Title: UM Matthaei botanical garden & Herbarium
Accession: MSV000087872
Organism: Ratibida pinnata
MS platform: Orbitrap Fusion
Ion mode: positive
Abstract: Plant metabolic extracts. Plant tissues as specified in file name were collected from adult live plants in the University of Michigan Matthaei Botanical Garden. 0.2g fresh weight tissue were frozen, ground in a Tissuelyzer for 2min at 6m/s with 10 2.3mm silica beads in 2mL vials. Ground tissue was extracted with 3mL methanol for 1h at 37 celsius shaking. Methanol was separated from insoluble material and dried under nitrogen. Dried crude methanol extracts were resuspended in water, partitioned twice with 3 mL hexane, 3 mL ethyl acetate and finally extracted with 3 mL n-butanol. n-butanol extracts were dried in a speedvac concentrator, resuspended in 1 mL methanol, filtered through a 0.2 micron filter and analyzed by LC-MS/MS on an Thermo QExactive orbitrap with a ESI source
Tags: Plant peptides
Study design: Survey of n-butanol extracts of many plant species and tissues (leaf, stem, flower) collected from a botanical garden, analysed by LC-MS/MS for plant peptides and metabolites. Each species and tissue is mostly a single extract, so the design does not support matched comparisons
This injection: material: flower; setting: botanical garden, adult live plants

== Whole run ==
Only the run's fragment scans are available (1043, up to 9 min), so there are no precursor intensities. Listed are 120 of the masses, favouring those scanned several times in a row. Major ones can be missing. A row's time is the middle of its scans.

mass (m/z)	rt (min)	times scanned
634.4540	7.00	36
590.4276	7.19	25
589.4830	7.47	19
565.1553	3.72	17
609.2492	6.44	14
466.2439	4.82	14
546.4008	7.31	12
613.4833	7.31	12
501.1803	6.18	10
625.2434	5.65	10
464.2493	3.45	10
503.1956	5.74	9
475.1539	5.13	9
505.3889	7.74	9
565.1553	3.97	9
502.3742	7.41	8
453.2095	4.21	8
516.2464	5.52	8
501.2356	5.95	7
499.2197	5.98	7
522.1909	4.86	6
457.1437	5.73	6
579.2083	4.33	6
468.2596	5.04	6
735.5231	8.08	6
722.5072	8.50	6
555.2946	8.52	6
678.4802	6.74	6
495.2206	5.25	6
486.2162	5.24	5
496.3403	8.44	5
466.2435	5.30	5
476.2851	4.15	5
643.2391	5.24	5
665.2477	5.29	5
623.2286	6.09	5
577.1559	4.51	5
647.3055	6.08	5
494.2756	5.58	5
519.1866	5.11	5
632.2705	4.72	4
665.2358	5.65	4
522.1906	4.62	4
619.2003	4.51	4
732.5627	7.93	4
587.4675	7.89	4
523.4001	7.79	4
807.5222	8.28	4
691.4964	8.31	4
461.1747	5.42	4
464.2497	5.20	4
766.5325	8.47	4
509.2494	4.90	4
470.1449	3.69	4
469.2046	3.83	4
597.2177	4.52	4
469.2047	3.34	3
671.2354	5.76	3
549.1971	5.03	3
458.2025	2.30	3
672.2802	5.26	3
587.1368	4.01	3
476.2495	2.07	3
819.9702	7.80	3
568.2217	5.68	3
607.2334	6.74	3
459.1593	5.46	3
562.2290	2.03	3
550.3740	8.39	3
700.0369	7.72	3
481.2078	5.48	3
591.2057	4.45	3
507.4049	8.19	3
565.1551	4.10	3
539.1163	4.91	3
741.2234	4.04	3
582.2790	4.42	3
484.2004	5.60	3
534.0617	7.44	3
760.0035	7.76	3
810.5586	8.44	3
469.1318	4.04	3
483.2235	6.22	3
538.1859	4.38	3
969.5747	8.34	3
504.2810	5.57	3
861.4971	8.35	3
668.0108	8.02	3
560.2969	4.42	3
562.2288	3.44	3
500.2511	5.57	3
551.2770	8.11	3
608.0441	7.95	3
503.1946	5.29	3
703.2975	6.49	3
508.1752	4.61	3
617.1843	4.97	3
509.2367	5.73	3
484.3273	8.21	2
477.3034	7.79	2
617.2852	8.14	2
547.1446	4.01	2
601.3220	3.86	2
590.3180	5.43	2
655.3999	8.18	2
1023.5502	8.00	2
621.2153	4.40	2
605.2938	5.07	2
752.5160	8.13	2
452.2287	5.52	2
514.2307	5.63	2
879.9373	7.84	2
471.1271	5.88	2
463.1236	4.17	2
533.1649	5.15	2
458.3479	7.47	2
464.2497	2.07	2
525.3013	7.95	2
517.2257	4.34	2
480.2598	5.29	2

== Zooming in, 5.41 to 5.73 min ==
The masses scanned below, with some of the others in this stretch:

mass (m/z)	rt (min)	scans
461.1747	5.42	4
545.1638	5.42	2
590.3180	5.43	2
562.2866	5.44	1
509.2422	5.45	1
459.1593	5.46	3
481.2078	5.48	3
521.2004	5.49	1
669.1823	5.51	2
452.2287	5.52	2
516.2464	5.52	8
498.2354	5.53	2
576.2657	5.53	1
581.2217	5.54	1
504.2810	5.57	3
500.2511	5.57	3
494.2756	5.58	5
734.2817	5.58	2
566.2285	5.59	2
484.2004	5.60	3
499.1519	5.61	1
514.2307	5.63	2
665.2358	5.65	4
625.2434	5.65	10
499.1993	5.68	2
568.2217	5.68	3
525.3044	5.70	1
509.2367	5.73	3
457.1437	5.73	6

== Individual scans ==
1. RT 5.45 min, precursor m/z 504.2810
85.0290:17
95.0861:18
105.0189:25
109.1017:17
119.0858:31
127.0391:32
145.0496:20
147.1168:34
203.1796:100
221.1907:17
C24H42NO10+; most likely C24H38O10 as [M+NH4]+. No structure assigned.
Annotated peaks:
- 221.1907 C15H25O+
- 203.1796 C15H23+
- 147.1168 C11H15+
- 145.0496 C6H9O4+
- 127.0391 C6H7O3+
- 119.0858 C9H11+
- 109.1017 C8H13+
- 105.0189 C3H5O4+
- 95.0861 C7H11+
- 85.0290 C4H5O2+

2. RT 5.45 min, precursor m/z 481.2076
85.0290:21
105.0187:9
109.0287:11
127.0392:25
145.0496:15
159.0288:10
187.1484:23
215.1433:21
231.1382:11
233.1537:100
C24H33O10+; most likely C24H32O10 as [M+H]+. No structure assigned.
Annotated peaks:
- 233.1537 C15H21O2+
- 231.1382 C15H19O2+
- 215.1433 C15H19O+
- 187.1484 C14H19+
- 159.0288 C6H7O5+
- 145.0496 C6H9O4+
- 127.0392 C6H7O3+
- 109.0287 C6H5O2+
- 105.0187 C3H5O4+
- 85.0290 C4H5O2+

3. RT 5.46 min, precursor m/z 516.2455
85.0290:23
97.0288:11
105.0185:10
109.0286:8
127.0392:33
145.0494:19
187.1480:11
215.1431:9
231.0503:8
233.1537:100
C24H38NO11+; most likely C24H34O11 as [M+NH4]+. No structure assigned.
Annotated peaks:
- 233.1537 C15H21O2+
- 231.0503 C9H11O7+
- 215.1431 C15H19O+
- 187.1480 C14H19+
- 145.0494 C6H9O4+
- 127.0392 C6H7O3+
- 109.0286 C6H5O2+
- 105.0185 C3H5O4+
- 97.0288 C5H5O2+
- 85.0290 C4H5O2+

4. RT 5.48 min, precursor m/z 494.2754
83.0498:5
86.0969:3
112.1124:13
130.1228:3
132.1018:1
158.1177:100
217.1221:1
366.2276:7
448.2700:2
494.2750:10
The ion is best explained as C26H40NO8+.
Annotated peaks:
- 494.2750 precursor
- 366.2276 C20H32NO5+
- 158.1177 C8H16NO2+
- 112.1124 C7H14N+
- 83.0498 C5H7O+

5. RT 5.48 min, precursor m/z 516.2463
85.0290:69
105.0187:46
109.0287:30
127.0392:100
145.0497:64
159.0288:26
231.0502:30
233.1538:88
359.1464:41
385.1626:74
C24H38NO11+; most likely C24H34O11 as [M+NH4]+. No structure assigned.
Annotated peaks:
- 233.1538 C15H21O2+
- 231.0502 C9H11O7+
- 159.0288 C6H7O5+
- 145.0497 C6H9O4+
- 127.0392 C6H7O3+
- 109.0287 C6H5O2+
- 105.0187 C3H5O4+
- 85.0290 C4H5O2+

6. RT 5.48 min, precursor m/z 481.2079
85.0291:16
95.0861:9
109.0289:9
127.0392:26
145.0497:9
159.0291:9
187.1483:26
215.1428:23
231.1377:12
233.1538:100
Appears at about the same time as scan 3, and the two masses fit one molecule, C24H34O11, as [M+NH4]+ there and [M+H-H2O]+ here. That would make the ion C24H33O10+.
Annotated peaks:
- 233.1538 C15H21O2+
- 231.1377 C15H19O2+
- 215.1428 C15H19O+
- 187.1483 C14H19+
- 159.0291 C6H7O5+
- 145.0497 C6H9O4+
- 127.0392 C6H7O3+
- 109.0289 C6H5O2+
- 95.0861 C7H11+
- 85.0291 C4H5O2+

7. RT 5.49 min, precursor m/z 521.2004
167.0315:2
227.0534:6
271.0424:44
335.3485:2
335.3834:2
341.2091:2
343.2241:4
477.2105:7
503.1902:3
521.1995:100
Elutes with scan 3, and together they fit one molecule, C24H34O11, as [M+NH4]+ there and [M+Na]+ here. Without that clue: Mass differences fit CO2 to 477.2105. Candidate ion formulas, none certain: C20H34N4O10P+ 0.28; C25H30N4NaO7+ 0.12.

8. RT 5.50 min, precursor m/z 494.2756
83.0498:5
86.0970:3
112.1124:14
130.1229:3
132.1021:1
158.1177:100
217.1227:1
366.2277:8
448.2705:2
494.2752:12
Formula only (level 4): ion C26H40NO8+; adduct uncertain.
Annotated peaks:
- 494.2752 precursor
- 366.2277 C20H32NO5+
- 158.1177 C8H16NO2+
- 112.1124 C7H14N+
- 83.0498 C5H7O+

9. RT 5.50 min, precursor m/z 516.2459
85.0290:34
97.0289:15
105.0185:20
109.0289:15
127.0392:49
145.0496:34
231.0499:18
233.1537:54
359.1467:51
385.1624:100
C24H38NO11+; most likely C24H34O11 as [M+NH4]+. No structure assigned.
Annotated peaks:
- 233.1537 C15H21O2+
- 231.0499 C9H11O7+
- 145.0496 C6H9O4+
- 127.0392 C6H7O3+
- 109.0289 C6H5O2+
- 105.0185 C3H5O4+
- 97.0289 C5H5O2+
- 85.0290 C4H5O2+

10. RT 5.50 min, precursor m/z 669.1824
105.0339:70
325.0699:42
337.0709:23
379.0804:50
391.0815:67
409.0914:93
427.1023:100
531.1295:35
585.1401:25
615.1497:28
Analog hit: Isoschaftoside | O=c1cc(-c2ccc(O)cc2)oc2c(C3OC(CO)C(O)C(O)C3O)c(O)c(C3OCC(O)C(O)C3O)c(O)c12 | [M+H]+ | delta +104.0262 | +C7H4O. 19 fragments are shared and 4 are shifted. That gives C33H32O15 ([M+H]+). The link is tentative.
Annotated peaks:
- 615.1497 C33H27O12+ loss of 3 H2O
- 585.1401 C32H25O11+
- 531.1295 C29H23O10+
- 427.1023 C22H19O9+
- 409.0914 C22H17O8+
- 391.0815 C22H15O7+
- 379.0804 C21H15O7+
- 337.0709 C19H13O6+
- 325.0699 C18H13O6+

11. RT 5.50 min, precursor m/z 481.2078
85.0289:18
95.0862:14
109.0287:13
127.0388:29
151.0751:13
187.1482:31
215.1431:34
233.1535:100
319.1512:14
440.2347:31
Comes out with scan 3, and the two masses fit one molecule, C24H34O11, as [M+NH4]+ there and [M+H-H2O]+ here. That would make the ion C24H33O10+.
Annotated peaks:
- 233.1535 C15H21O2+
- 215.1431 C15H19O+
- 187.1482 C14H19+
- 151.0751 C9H11O2+
- 127.0388 C6H7O3+
- 109.0287 C6H5O2+
- 95.0862 C7H11+
- 85.0289 C4H5O2+

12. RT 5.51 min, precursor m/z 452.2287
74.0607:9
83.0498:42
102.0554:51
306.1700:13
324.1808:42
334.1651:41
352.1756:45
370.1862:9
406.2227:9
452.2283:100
Tentative composition C23H34NO8+.
Annotated peaks:
- 452.2283 precursor
- 406.2227 C22H32NO6+ loss of CH2O2
- 370.1862 C18H28NO7+ loss of C5H6O
- 352.1756 C18H26NO6+
- 334.1651 C18H24NO5+
- 324.1808 C17H26NO5+
- 306.1700 C17H24NO4+
- 102.0554 C4H8NO2+
- 83.0498 C5H7O+
- 74.0607 C3H8NO+

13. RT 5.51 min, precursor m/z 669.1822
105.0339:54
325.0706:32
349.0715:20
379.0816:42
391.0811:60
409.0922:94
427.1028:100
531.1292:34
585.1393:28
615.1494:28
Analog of Isoschaftoside (O=c1cc(-c2ccc(O)cc2)oc2c(C3OC(CO)C(O)C(O)C3O)c(O)c(C3OCC(O)C(O)C3O)c(O)c12); mass difference +104.0262, +C7H4O. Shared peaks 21, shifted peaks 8. That gives C33H32O15 ([M+H]+). The formula is firmer than the structure.
Annotated peaks:
- 615.1494 C33H27O12+ loss of 3 H2O
- 585.1393 C32H25O11+
- 531.1292 C29H23O10+
- 427.1028 C22H19O9+
- 409.0922 C22H17O8+
- 391.0811 C22H15O7+
- 379.0816 C21H15O7+
- 349.0715 C20H13O6+
- 325.0706 C18H13O6+

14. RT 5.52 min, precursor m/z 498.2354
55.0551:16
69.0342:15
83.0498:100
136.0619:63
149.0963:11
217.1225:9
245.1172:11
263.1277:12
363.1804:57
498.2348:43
Low-mass fragments fit 149.0963 C10H13O+, 136.0619 C5H6N5+, 83.0498 C5H7O+, 69.0342 C4H5O+, 55.0551 C4H7+. Commonly read as 136.0619 (protonated adenine), though other structures fit.

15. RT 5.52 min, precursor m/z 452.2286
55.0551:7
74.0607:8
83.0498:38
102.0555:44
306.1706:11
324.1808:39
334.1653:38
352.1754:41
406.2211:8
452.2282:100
Tentative composition C23H34NO8+.
Annotated peaks:
- 452.2282 precursor
- 406.2211 C22H32NO6+ loss of CH2O2
- 352.1754 C18H26NO6+
- 334.1653 C18H24NO5+
- 324.1808 C17H26NO5+
- 306.1706 C17H24NO4+
- 102.0555 C4H8NO2+
- 83.0498 C5H7O+
- 74.0607 C3H8NO+
- 55.0551 C4H7+

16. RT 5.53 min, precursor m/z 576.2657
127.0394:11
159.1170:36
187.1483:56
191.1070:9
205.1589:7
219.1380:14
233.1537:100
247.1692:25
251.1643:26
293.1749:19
C26H42NO13+; most likely C26H38O13 as [M+NH4]+. No structure assigned.
Annotated peaks:
- 293.1749 C17H25O4+
- 251.1643 C15H23O3+
- 247.1692 C16H23O2+
- 233.1537 C15H21O2+
- 219.1380 C14H19O2+
- 205.1589 C14H21O+
- 191.1070 C12H15O2+
- 187.1483 C14H19+
- 159.1170 C12H15+
- 127.0394 C6H7O3+

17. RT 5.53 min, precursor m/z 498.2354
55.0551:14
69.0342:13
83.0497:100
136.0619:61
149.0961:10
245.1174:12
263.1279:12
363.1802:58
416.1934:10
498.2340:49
Low-mass fragments fit 136.0619 C5H6N5+, 83.0497 C5H7O+, 69.0342 C4H5O+, 55.0551 C4H7+. Commonly read as 136.0619 (protonated adenine), though other structures fit.

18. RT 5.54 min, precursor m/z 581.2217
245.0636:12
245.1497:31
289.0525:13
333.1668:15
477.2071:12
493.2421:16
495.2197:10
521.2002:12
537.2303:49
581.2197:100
Elutes with scan 16, and the two masses fit one molecule, C26H38O13, as [M+NH4]+ there and [M+Na]+ here. That would make the ion C26H38NaO13+.
Annotated peaks:
- 581.2197 precursor
- 537.2303 C25H38NaO11+ loss of CO2
- 521.2002 C24H34NaO11+ loss of C2H4O2
- 495.2197 C23H36NaO10+ loss of C3H2O3
- 333.1668 C17H26NaO5+
- 289.0525 C9H14NaO9+
- 245.0636 C8H14NaO7+

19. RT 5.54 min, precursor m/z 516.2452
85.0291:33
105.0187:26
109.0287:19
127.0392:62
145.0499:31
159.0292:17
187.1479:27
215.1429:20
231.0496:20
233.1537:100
C24H38NO11+; most likely C24H34O11 as [M+NH4]+. No structure assigned.
Annotated peaks:
- 233.1537 C15H21O2+
- 231.0496 C9H11O7+
- 215.1429 C15H19O+
- 187.1479 C14H19+
- 159.0292 C6H7O5+
- 145.0499 C6H9O4+
- 127.0392 C6H7O3+
- 109.0287 C6H5O2+
- 105.0187 C3H5O4+
- 85.0291 C4H5O2+

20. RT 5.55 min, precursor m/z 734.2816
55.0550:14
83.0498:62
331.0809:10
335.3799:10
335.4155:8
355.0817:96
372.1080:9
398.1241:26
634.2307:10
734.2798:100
Low-mass fragments fit 83.0498 C5H7O+, 55.0550 C4H7+. Candidate ion formulas, none certain: C39H44NO13+ 0.49.

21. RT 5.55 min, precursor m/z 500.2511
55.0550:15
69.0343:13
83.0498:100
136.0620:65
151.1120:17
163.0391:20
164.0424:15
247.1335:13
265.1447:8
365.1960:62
Low-mass fragments fit 151.1120 C10H15O+, 136.0620 C5H6N5+, 83.0498 C5H7O+, 69.0343 C4H5O+, 55.0550 C4H7+. Commonly read as 136.0620 (protonated adenine), though other structures fit.

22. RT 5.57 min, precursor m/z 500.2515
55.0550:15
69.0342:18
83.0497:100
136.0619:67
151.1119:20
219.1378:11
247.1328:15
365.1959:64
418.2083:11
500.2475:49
Tentative composition C30H34N3O4+. A better scan would help confirm this.
Annotated peaks:
- 247.1328 C15H19O3+
- 219.1378 C14H19O2+
- 151.1119 C10H15O+
- 83.0497 C5H7O+
- 69.0342 C4H5O+
- 55.0550 C4H7+

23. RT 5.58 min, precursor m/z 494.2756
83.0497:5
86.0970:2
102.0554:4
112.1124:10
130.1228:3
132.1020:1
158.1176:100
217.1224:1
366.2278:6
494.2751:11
Level 4: C26H40NO8+.
Annotated peaks:
- 494.2751 precursor
- 366.2278 C20H32NO5+
- 158.1176 C8H16NO2+
- 112.1124 C7H14N+
- 83.0497 C5H7O+

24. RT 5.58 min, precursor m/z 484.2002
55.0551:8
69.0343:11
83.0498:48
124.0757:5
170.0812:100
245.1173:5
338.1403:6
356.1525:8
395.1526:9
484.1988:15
Candidate ion formulas, none certain: C23H34NO8S+ 0.77. The first would be C23H33NO8S as [M+H]+. Assuming C23H34NO8S+: fragment formulas: 395.1526 C20H27O6S+, 356.1525 C17H26NO5S+, 338.1403 C20H20NO4+, 245.1173 C15H17O3+, 170.0812 C8H12NO3+, 124.0757 C7H10NO+, 83.0498 C5H7O+, 69.0343 C4H5O+, 55.0551 C4H7+.

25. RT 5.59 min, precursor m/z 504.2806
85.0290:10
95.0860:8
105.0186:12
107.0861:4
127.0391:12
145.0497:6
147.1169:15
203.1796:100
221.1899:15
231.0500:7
C24H42NO10+; most likely C24H38O10 as [M+NH4]+. No structure assigned. Class: Prenol lipids.
Annotated peaks:
- 231.0500 C9H11O7+
- 221.1899 C15H25O+
- 203.1796 C15H23+
- 147.1169 C11H15+
- 145.0497 C6H9O4+
- 127.0391 C6H7O3+
- 107.0861 C8H11+
- 105.0186 C3H5O4+
- 95.0860 C7H11+
- 85.0290 C4H5O2+

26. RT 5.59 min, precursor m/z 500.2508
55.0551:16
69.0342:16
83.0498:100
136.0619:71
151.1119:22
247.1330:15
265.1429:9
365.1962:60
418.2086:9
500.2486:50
Low-mass fragments fit 151.1119 C10H15O+, 136.0619 C5H6N5+, 83.0498 C5H7O+, 69.0342 C4H5O+, 55.0551 C4H7+. Commonly read as 136.0619 (protonated adenine), though other structures fit.

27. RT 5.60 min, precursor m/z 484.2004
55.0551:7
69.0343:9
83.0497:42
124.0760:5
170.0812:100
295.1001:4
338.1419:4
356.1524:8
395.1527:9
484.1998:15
Low-mass fragments fit 124.0760 C7H10NO+, 83.0497 C5H7O+, 69.0343 C4H5O+, 55.0551 C4H7+. Candidate ion formulas, none certain: C23H34NO8S+ 0.42.

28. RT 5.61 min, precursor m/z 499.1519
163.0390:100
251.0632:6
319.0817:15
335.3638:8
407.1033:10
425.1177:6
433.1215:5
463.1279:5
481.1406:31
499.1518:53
Mass differences fit H2O to 481.1406. Candidate ion formulas, none certain: C23H28N2NaO7S+ 0.09.

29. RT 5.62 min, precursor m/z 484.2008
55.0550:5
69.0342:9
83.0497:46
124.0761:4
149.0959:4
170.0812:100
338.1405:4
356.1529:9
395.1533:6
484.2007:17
Low-mass fragments fit 83.0497 C5H7O+, 69.0342 C4H5O+, 55.0550 C4H7+. Candidate ion formulas, none certain: C23H34NO8S+ 0.13.

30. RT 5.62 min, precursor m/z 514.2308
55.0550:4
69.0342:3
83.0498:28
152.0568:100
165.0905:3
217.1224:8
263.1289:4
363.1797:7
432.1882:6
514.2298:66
Tentative composition C25H32N5O7+.
Annotated peaks:
- 514.2298 precursor
- 432.1882 C20H26N5O6+ loss of C5H6O
- 363.1797 C20H27O6+
- 217.1224 C14H17O2+
- 152.0568 C5H6N5O+
- 83.0498 C5H7O+
- 55.0550 C4H7+

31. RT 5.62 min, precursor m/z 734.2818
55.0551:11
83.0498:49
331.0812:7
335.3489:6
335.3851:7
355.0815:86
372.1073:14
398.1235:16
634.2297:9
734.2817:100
Low-mass fragments fit 83.0498 C5H7O+, 55.0551 C4H7+.

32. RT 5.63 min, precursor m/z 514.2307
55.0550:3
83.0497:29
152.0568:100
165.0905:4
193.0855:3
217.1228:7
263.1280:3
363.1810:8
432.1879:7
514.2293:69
Tentative composition C25H32N5O7+.
Annotated peaks:
- 514.2293 precursor
- 432.1879 C20H26N5O6+ loss of C5H6O
- 217.1228 C14H17O2+
- 152.0568 C5H6N5O+
- 83.0497 C5H7O+

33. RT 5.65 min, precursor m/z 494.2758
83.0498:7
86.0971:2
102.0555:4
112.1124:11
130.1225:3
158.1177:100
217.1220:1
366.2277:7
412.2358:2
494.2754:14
Candidate ion formulas, none certain: C26H40NO8+ 0.79. Assuming C26H40NO8+: peaks explained: 366.2277 C20H32NO5+, 158.1177 C8H16NO2+, 83.0498 C5H7O+.

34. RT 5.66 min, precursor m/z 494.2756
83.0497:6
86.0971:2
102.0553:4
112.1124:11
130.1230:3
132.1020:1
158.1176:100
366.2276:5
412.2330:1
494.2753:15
Candidate ion formulas, none certain: C26H40NO8+ 0.81. Assuming C26H40NO8+: fragment formulas: 366.2276 C20H32NO5+, 158.1176 C8H16NO2+, 83.0497 C5H7O+.

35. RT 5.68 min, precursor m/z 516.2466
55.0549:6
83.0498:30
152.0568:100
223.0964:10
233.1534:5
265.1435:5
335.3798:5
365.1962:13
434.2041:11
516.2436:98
Tentative composition C24H38NO11+. A better scan would help confirm this.

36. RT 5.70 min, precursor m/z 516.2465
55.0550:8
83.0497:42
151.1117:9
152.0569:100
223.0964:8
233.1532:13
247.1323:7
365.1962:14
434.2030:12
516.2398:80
Low-mass fragments fit 83.0497 C5H7O+, 55.0550 C4H7+.

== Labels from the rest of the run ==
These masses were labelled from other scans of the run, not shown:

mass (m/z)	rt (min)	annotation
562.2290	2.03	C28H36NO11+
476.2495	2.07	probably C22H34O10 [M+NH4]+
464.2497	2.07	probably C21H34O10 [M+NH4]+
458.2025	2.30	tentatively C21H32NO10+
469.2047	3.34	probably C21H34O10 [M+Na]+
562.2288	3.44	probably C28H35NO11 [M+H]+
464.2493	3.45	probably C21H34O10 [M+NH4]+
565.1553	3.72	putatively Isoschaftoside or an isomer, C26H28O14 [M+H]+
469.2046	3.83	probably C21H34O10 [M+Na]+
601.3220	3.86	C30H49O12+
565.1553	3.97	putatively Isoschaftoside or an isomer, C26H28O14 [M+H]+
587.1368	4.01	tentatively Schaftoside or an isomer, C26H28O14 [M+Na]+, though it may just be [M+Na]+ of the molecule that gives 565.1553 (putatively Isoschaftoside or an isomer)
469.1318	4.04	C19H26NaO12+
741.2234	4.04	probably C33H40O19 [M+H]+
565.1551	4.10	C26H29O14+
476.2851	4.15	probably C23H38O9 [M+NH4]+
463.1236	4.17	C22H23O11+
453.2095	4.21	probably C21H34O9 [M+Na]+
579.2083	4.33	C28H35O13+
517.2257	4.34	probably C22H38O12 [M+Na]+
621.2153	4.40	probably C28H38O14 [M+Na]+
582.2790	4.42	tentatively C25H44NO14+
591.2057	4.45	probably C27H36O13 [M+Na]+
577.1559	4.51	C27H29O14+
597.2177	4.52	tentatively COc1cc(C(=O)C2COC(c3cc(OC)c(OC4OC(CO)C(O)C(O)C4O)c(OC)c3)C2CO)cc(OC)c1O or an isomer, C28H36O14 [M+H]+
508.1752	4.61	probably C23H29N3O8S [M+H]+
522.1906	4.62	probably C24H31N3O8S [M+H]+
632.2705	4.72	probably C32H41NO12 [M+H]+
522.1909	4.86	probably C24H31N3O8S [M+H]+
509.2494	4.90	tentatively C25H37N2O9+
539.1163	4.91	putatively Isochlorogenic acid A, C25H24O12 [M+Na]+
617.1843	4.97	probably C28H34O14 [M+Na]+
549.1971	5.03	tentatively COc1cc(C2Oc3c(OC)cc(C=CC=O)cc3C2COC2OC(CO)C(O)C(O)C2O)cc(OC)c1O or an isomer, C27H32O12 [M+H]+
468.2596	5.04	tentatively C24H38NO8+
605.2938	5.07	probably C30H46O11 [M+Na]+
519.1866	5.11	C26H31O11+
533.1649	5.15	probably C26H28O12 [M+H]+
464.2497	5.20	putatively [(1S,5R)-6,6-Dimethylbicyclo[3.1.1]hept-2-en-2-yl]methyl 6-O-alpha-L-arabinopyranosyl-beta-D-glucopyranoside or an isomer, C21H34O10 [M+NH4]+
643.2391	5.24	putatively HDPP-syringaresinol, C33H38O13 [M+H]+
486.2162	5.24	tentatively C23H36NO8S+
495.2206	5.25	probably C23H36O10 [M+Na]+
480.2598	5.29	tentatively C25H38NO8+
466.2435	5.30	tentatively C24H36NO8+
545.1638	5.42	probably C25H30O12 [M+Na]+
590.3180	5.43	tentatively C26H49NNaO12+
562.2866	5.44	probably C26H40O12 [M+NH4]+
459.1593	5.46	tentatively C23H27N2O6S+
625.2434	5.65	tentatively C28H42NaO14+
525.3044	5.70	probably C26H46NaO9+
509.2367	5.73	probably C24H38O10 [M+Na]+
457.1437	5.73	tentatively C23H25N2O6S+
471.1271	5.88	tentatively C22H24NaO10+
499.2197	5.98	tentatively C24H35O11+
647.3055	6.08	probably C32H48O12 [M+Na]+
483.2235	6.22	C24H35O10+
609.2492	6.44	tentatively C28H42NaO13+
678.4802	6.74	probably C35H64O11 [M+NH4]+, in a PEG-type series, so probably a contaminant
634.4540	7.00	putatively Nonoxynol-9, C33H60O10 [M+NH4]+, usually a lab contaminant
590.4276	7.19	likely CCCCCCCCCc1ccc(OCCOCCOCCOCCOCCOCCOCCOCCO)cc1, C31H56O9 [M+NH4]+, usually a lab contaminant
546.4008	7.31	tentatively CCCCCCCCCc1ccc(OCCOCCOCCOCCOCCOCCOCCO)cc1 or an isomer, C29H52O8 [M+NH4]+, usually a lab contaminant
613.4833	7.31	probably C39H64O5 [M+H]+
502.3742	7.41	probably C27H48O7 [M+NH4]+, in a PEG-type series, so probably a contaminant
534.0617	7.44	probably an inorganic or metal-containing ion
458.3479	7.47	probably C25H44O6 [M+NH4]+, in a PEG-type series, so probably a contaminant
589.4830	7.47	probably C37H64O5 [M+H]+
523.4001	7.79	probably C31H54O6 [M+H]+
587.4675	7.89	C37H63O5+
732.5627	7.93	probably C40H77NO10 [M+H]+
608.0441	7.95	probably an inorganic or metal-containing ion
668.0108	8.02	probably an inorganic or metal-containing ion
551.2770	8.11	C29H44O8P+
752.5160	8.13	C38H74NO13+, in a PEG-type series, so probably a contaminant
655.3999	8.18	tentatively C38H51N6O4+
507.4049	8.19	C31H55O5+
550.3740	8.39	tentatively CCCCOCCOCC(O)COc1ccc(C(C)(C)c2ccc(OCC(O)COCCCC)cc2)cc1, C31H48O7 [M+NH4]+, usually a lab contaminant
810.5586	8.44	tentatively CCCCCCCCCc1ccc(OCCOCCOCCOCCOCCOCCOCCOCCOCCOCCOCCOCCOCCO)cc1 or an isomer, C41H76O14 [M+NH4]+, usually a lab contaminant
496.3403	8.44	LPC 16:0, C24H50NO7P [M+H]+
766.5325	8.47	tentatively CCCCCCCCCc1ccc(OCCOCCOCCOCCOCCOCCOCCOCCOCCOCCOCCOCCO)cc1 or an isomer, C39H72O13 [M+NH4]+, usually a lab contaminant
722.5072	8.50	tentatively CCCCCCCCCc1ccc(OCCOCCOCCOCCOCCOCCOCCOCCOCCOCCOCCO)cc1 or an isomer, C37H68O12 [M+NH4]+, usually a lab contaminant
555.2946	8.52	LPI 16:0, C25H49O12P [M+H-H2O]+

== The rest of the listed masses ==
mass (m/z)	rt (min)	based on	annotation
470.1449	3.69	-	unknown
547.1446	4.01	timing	probably [M+H-H2O]+ of the molecule that gives 565.1553 (putatively Isoschaftoside or an isomer)
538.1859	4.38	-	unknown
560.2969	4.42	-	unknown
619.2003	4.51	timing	probably [M+Na]+ of the molecule that gives 597.2177 (C28H36O14)
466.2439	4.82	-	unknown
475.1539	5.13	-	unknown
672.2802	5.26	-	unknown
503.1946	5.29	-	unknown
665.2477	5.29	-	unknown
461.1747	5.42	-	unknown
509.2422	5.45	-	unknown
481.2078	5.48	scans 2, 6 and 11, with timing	probably [M+H-H2O]+ of the molecule that gives 516.2464 (C24H34O11)
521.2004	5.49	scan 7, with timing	probably [M+Na]+ of the molecule that gives 516.2464 (C24H34O11)
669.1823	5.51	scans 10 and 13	probably C33H32O15 [M+H]+
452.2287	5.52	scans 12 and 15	tentatively C23H34NO8+
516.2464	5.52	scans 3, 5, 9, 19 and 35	probably C24H34O11 [M+NH4]+
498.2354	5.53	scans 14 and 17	unknown
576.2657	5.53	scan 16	probably C26H38O13 [M+NH4]+
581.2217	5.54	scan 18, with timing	probably [M+Na]+ of the molecule that gives 576.2657 (C26H38O13)
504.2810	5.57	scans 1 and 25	probably C24H38O10 [M+NH4]+
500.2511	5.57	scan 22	tentatively C30H34N3O4+
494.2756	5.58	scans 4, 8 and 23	C26H40NO8+
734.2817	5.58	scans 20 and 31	unknown
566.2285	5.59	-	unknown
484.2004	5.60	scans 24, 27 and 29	unknown
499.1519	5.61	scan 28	unknown
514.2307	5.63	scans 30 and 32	tentatively C25H32N5O7+
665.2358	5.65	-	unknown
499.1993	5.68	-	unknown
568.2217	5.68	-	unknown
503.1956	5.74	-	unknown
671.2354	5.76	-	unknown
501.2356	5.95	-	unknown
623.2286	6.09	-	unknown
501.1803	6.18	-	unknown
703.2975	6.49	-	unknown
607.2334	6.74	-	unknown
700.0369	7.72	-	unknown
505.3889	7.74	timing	probably [M+H-H2O]+ of the molecule that gives 523.4001 (C31H54O6)
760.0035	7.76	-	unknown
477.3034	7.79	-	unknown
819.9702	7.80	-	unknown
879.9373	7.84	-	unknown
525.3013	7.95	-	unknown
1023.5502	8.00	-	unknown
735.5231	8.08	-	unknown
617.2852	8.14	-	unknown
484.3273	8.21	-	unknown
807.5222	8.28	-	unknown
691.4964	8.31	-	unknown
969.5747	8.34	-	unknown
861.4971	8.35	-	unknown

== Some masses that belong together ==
- At 3.97 min, 2 masses probably come from one molecule, putatively Isoschaftoside or an isomer (C26H28O14): 565.1553 [M+H]+ and 547.1446 [M+H-H2O]+.
- At 4.52 min, 2 masses probably come from one molecule, tentatively COc1cc(C(=O)C2COC(c3cc(OC)c(OC4OC(CO)C(O)C(O)C4O)c(OC)c3)C2CO)cc(OC)c1O or an isomer (C28H36O14): 597.2177 [M+H]+ and 619.2003 [M+Na]+.
- At 5.52 min, 3 masses probably come from one molecule, C24H34O11: 516.2464 [M+NH4]+, 521.2004 [M+Na]+ and 481.2078 [M+H-H2O]+.
- At 5.53 min, 2 masses probably come from one molecule, C26H38O13: 576.2657 [M+NH4]+ and 581.2217 [M+Na]+.
- At 7.79 min, 2 masses probably come from one molecule, C31H54O6: 523.4001 [M+H]+ and 505.3889 [M+H-H2O]+.